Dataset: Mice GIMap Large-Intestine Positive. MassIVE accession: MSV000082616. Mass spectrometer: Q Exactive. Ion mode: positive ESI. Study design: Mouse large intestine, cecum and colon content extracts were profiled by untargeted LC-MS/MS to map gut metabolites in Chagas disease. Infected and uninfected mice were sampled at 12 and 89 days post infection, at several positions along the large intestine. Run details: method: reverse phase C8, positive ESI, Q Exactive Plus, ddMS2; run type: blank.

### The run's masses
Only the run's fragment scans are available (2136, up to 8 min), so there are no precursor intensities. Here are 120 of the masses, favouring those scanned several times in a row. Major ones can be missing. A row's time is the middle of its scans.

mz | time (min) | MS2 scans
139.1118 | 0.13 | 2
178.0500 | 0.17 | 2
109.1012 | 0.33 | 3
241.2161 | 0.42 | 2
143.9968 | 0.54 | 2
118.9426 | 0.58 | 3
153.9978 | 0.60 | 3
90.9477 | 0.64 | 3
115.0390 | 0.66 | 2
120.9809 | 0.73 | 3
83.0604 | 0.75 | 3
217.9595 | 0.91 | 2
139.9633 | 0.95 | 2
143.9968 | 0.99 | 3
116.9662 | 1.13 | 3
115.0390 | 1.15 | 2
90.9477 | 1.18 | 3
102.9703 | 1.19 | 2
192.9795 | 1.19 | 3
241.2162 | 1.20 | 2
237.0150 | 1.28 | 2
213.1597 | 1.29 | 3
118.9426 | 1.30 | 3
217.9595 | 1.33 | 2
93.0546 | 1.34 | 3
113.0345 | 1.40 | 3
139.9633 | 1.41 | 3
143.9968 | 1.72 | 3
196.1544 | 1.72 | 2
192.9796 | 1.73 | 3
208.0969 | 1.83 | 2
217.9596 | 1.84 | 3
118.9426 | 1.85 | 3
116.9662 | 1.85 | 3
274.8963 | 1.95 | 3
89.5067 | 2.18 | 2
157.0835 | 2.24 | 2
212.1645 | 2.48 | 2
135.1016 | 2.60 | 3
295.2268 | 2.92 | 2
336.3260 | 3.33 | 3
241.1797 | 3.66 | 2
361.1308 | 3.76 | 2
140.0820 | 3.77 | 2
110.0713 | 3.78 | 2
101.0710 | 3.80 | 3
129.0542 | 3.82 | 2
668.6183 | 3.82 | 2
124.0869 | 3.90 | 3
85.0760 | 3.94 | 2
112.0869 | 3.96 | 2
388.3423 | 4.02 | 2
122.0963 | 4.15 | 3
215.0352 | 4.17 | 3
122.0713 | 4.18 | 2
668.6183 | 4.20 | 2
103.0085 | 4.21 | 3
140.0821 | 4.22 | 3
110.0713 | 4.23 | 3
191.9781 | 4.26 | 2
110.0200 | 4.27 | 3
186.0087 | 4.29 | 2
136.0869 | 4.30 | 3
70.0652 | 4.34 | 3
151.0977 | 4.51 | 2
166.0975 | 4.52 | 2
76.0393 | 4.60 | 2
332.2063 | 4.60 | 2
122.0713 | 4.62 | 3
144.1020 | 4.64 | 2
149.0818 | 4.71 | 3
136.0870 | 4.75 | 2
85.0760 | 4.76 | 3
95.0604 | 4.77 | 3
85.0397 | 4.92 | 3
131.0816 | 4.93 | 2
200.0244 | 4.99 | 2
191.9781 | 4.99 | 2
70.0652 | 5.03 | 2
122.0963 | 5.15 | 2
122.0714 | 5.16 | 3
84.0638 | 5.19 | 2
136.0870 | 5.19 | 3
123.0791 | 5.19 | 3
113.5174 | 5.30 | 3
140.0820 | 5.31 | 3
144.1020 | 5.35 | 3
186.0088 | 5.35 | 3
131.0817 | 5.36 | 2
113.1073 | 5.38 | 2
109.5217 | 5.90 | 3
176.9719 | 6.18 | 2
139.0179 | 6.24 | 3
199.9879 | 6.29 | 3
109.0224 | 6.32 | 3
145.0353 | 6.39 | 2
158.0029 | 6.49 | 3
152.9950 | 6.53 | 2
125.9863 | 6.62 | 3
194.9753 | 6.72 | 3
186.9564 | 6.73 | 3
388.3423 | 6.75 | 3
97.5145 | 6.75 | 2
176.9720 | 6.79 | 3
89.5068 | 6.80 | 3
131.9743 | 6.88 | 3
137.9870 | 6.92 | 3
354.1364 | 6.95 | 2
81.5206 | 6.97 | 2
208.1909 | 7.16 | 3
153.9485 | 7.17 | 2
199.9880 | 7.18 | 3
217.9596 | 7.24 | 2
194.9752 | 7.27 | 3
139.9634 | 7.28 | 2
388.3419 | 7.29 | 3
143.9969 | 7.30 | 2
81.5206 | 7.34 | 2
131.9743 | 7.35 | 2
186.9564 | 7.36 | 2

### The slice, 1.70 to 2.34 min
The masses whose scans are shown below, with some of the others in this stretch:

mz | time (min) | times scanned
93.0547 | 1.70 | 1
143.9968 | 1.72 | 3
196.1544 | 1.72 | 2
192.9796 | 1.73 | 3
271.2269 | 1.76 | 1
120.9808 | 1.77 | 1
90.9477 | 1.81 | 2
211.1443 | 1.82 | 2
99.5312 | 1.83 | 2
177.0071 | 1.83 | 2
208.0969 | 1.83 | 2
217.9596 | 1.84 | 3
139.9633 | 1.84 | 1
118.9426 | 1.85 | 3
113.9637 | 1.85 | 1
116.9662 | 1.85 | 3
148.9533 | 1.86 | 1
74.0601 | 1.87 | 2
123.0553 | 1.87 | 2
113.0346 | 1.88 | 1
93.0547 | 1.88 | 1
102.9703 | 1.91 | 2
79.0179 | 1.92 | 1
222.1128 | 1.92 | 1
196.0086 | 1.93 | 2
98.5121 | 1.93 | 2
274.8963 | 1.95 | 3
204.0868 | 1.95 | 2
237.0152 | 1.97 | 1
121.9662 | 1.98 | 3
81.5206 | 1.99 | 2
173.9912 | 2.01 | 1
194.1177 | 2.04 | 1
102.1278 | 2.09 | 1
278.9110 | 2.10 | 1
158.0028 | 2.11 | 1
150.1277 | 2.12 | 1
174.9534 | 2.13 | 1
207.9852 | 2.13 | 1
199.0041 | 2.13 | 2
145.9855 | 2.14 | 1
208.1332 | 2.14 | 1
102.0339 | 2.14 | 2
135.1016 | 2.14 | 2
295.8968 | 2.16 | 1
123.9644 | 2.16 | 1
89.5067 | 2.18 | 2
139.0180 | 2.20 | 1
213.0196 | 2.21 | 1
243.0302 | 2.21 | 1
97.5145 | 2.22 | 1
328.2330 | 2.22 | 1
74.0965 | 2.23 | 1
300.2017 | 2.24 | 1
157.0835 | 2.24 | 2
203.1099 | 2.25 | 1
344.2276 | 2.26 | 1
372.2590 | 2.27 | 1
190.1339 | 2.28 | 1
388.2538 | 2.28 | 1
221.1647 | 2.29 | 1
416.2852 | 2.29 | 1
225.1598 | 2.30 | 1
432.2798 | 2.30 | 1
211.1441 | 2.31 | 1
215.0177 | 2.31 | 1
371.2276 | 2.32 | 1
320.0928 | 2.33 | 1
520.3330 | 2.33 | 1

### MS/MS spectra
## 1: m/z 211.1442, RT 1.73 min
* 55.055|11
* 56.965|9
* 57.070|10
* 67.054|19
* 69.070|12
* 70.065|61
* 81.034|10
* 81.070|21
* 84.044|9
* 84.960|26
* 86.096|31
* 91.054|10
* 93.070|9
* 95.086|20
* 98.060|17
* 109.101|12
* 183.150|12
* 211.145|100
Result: [M+H]+ of C11H18N2O2; a weak lead is Cyclo(proline-leucine), CC(C)CC1NC(=O)C2CCCN2C1=O or something close to it.

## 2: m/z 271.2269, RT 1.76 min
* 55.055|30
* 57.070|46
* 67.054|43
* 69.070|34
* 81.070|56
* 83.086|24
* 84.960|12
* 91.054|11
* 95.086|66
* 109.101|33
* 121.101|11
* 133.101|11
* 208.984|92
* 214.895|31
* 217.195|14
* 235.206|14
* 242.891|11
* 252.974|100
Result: Tentative composition C16H31O3+.

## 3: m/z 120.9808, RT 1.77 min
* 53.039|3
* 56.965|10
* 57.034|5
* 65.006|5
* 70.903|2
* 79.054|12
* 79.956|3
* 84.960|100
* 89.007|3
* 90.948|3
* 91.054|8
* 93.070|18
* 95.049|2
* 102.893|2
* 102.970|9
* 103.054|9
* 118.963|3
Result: Likely inorganic or metal-containing ion.

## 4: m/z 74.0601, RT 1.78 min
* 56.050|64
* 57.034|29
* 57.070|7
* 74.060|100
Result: Fragments: 57.034 C3H5O+, 56.050 C3H6N+. Tentatively Aminoacetone, CC(=O)CN (C3H7NO, [M+H]+).
Structure candidates for C3H7NO [M+H]+, most likely first: Aminoacetone, CC(=O)CN 52%; other 48%

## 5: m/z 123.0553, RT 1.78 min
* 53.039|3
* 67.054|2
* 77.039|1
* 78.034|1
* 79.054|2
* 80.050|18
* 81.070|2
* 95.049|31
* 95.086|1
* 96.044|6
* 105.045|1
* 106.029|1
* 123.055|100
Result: The ion is C6H7N2O+.

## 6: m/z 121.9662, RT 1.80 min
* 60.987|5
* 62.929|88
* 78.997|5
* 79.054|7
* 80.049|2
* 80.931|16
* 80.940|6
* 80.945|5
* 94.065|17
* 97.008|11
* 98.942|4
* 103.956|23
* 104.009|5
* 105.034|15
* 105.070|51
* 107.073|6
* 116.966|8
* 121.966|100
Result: Neutral losses: H2O to 103.956.

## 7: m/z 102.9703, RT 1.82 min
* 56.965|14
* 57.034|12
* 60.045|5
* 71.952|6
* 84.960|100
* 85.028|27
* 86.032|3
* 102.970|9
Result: Likely inorganic or metal-containing ion. This scan alone may not settle the call.

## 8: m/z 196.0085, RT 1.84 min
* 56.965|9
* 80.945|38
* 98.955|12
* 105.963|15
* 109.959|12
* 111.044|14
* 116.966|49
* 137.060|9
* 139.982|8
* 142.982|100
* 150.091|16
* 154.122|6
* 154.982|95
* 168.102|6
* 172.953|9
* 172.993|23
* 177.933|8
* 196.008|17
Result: Likely inorganic or metal-containing ion.

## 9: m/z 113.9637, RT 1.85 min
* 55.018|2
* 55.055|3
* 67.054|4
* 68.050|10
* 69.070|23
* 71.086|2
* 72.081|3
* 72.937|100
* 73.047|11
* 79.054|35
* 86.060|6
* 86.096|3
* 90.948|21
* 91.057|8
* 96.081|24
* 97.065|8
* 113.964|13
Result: Likely iron adduct ion: FeC2H4NO+.

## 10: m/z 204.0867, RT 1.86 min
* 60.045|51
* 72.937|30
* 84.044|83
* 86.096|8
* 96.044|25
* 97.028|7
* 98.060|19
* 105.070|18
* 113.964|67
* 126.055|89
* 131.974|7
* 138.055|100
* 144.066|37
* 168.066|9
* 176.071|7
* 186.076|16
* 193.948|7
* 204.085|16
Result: [M+H-H2O]+ of C8H15NO6; probably N-acetylglucosamine, CC(=O)NC1C(O)OC(CO)C(O)C1O or a near isomer.
Structure candidates, most likely first: N-acetylglucosamine, CC(=O)NC1C(O)OC(CO)C(O)C1O as [M+H-H2O]+ 28%; N-Acetyl-glucopyranosylamine, CC(=O)NC1OC(CO)C(O)C(O)C1O as [M+H-H2O]+ 10%; CC1=NC2C(O1)OC(CO)C(O)C2O as [M+H]+ 4%; other 58%

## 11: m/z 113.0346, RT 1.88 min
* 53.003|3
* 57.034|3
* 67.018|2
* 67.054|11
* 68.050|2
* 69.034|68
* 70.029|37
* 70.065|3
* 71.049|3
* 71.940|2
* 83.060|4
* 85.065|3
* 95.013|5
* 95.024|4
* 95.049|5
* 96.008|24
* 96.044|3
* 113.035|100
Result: Assigned ions: 96.008 C4H2NO2+, 70.029 C3H4NO+. The ion is C4H5N2O2+.

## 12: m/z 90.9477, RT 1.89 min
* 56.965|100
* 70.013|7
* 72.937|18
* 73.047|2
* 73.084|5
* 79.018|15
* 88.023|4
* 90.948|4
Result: Neutral losses: H2O to 72.937.

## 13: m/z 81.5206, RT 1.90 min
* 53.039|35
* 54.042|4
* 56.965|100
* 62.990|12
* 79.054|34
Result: Unknown.

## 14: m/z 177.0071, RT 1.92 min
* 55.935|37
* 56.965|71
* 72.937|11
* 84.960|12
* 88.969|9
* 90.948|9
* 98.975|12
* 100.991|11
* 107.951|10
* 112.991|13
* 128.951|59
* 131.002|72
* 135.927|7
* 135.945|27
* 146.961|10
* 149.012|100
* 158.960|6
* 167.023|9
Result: Likely inorganic or metal-containing ion.

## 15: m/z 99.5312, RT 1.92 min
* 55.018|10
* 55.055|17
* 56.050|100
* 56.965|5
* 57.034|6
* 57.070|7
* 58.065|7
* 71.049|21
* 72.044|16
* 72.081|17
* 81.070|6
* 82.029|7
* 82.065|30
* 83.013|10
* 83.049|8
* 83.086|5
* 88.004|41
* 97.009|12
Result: Not annotated.

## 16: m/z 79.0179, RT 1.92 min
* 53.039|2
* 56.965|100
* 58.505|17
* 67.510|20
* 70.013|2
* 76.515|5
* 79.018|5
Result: Tentative composition C5H3O+. May be an in-source fragment. Much of the strong signal is not assigned to this ion.

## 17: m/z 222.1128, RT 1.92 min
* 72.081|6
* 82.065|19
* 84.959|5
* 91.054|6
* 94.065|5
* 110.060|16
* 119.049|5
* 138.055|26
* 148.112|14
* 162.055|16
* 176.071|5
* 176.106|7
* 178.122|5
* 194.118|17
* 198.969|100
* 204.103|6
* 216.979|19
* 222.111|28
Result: Tentative composition C12H16NO3+.

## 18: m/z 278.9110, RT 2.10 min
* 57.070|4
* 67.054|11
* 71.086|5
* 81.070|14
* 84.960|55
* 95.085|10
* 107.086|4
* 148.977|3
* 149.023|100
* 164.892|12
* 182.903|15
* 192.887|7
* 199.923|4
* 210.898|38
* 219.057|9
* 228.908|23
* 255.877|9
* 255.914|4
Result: Fragments with one fitting formula: 67.054 C5H7+.

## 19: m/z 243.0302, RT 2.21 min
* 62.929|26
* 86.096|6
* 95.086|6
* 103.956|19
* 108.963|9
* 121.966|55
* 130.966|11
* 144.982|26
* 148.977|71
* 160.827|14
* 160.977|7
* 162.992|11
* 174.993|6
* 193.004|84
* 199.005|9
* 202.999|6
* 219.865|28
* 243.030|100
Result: No confident match or formula.

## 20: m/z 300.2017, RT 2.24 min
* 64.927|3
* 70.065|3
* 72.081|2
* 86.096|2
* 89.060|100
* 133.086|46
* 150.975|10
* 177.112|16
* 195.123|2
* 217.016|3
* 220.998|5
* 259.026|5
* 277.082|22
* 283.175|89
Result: [M+NH4]+ of C12H26O7: Hexaethylene glycol, OCCOCCOCCOCCOCCOCCO. Likely class: Organooxygen compounds.
Structure candidates for C12H26O7 [M+NH4]+, most likely first: Hexaethylene glycol, OCCOCCOCCOCCOCCOCCO 92%; other 8%

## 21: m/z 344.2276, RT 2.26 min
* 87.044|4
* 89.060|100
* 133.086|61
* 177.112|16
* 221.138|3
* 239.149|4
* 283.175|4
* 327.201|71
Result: Assigned ions: 327.201 C14H31O8+, 133.086 C6H13O3+, 89.060 C4H9O2+. [M+NH4]+ of C14H30O8: heptaethylene glycol, OCCOCCOCCOCCOCCOCCOCCO. Likely class: Organooxygen compounds.
Structure candidates for C14H30O8 [M+NH4]+, most likely first: heptaethylene glycol, OCCOCCOCCOCCOCCOCCOCCO 96%; other 4%

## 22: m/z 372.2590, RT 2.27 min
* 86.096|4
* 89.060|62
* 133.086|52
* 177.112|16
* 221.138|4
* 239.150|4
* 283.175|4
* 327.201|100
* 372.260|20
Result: C16H38NO8+; most likely C16H34O8 as [M+NH4]+. No structure assigned. Likely class: Organooxygen compounds.
Structure candidates for C16H34O8 [M+NH4]+, most likely first: CCOCCOCCOCCOCCOCCOCCOCCO 20%; other 80%

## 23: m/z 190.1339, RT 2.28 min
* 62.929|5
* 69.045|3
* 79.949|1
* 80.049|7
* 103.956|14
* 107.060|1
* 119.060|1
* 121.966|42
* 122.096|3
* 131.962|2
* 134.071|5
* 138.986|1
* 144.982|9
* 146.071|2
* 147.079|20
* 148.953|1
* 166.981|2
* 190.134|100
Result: Neutral losses: C4H8 to 134.071. Fragments with one fitting formula: 134.071 C7H8N3+, 122.096 C8H12N+, 80.049 C5H6N+, 69.045 C3H5N2+.

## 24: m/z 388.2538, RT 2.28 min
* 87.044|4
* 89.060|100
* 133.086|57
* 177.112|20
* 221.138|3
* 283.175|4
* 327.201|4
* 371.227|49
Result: [M+NH4]+ of C16H34O9: Octaethylene glycol, OCCOCCOCCOCCOCCOCCOCCOCCO.
Structure candidates for C16H34O9 [M+NH4]+, most likely first: Octaethylene glycol, OCCOCCOCCOCCOCCOCCOCCOCCO 92%; other 8%

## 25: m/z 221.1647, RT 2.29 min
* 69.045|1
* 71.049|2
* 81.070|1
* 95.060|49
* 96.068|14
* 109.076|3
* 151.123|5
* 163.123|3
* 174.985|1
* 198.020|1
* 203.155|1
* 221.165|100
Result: C13H21N2O+; most likely C13H20N2O as [M+H]+. No structure assigned.

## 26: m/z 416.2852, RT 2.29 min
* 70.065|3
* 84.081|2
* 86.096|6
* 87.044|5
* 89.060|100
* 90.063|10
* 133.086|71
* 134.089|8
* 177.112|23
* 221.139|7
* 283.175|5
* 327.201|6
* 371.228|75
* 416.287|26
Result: C18H42NO9+; most likely C18H38O9 as [M+NH4]+. No structure assigned.
Structure candidates for C18H38O9 [M+NH4]+, most likely first: 3,6,9,12,15,18,21,24-octaoxahexacosan-1-ol, CCOCCOCCOCCOCCOCCOCCOCCOCCO 41%; other 59%

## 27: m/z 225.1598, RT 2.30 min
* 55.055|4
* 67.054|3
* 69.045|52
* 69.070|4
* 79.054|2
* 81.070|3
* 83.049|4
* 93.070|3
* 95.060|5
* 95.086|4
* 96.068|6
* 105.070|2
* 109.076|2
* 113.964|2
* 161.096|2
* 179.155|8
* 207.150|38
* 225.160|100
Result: The ion is C12H21N2O2+.
Structure candidates for C12H21N2O2 [M+H]+, most likely first: 9-(1H-imidazol-3-ium-3-yl)nonanoic acid, O=C(O)CCCCCCCC[n+]1cc[nH]c1 38%; other 62%

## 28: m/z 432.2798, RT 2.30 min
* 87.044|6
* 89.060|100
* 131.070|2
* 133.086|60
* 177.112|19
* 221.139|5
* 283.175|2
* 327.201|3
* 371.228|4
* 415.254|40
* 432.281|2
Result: Assigned ions: 133.086 C6H13O3+, 89.060 C4H9O2+. Likely Nonaethylene glycol, OCCOCCOCCOCCOCCOCCOCCOCCOCCO (C18H38O10, [M+NH4]+). Likely class: Organooxygen compounds.
Structure candidates for C18H38O10 [M+NH4]+, most likely first: Nonaethylene glycol, OCCOCCOCCOCCOCCOCCOCCOCCOCCO 88%; other 12%

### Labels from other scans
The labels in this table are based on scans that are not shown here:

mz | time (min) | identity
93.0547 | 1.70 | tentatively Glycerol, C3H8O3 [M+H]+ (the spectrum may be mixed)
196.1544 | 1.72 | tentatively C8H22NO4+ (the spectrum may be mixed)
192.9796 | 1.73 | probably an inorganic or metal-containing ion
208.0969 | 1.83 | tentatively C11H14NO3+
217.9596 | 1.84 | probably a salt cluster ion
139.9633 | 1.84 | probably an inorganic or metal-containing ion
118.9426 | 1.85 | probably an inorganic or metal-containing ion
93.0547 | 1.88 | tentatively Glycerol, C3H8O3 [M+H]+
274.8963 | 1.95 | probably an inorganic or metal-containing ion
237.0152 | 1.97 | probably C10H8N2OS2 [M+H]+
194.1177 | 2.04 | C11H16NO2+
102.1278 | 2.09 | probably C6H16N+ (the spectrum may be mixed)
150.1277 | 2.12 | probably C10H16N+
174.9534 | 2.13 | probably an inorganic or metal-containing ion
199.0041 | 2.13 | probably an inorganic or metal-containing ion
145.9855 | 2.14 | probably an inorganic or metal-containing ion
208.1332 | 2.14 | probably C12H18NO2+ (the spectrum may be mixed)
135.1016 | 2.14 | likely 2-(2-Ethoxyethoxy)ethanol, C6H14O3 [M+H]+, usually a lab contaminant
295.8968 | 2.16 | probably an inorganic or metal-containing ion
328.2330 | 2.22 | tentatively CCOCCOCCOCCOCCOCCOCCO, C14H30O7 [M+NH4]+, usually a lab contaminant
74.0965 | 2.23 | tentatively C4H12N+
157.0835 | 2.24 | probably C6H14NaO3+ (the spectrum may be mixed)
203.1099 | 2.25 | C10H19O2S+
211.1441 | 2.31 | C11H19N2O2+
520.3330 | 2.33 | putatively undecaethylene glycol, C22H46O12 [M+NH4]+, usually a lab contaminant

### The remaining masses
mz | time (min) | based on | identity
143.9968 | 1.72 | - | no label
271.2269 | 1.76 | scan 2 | tentatively C16H31O3+
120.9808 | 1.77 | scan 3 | probably an inorganic or metal-containing ion
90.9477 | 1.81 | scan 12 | no label
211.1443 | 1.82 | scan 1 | tentatively Cyclo(proline-leucine) or an isomer, C11H18N2O2 [M+H]+
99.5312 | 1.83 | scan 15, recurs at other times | no label (perhaps background, or a peak's tail)
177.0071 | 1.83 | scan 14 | probably an inorganic or metal-containing ion
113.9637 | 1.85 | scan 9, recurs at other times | probably an iron adduct ion (perhaps background, or a peak's tail)
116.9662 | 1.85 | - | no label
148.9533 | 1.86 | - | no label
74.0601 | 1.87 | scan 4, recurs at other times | tentatively Aminoacetone, C3H7NO [M+H]+ (perhaps background, or a peak's tail)
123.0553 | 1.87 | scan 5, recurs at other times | probably C6H7N2O+ (perhaps background, or a peak's tail)
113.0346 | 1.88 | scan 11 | probably C4H5N2O2+
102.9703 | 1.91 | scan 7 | probably an inorganic or metal-containing ion
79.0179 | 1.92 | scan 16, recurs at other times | tentatively C5H3O+ (the spectrum may be mixed) (perhaps background, or a peak's tail)
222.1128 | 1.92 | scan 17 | tentatively C12H16NO3+
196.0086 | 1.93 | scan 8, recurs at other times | probably an inorganic or metal-containing ion (perhaps background, or a peak's tail)
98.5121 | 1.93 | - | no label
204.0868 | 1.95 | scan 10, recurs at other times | likely N-acetylglucosamine or an isomer, C8H15NO6 [M+H-H2O]+ (perhaps background, or a peak's tail)
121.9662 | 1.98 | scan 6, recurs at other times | no label (perhaps background, or a peak's tail)
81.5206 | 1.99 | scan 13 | no label
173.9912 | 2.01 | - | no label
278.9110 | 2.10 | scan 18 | no label
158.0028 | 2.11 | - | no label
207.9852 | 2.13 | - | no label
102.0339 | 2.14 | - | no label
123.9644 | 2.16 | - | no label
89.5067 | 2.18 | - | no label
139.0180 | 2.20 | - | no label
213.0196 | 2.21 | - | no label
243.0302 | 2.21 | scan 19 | no label
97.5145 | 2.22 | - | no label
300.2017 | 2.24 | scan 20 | Hexaethylene glycol, C12H26O7 [M+NH4]+, usually a lab contaminant
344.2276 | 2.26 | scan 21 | heptaethylene glycol, C14H30O8 [M+NH4]+, usually a lab contaminant
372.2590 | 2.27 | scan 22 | probably C16H34O8 [M+NH4]+, in a PEG-type series, so probably a contaminant
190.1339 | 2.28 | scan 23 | no label
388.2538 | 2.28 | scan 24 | Octaethylene glycol, C16H34O9 [M+NH4]+, usually a lab contaminant
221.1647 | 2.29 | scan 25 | probably C13H20N2O [M+H]+
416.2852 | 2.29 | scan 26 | probably C18H38O9 [M+NH4]+, in a PEG-type series, so probably a contaminant
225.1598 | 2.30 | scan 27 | C12H21N2O2+
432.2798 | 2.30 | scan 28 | likely Nonaethylene glycol, C18H38O10 [M+NH4]+, usually a lab contaminant
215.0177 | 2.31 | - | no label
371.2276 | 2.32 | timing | probably [M+H]+ of the molecule that gives 388.2538 (Octaethylene glycol), usually a lab contaminant
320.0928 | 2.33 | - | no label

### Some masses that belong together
- At 2.28 min, 2 masses probably come from one molecule, Octaethylene glycol (C16H34O9), usually a lab contaminant: 388.2538 [M+NH4]+ and 371.2276 [M+H]+.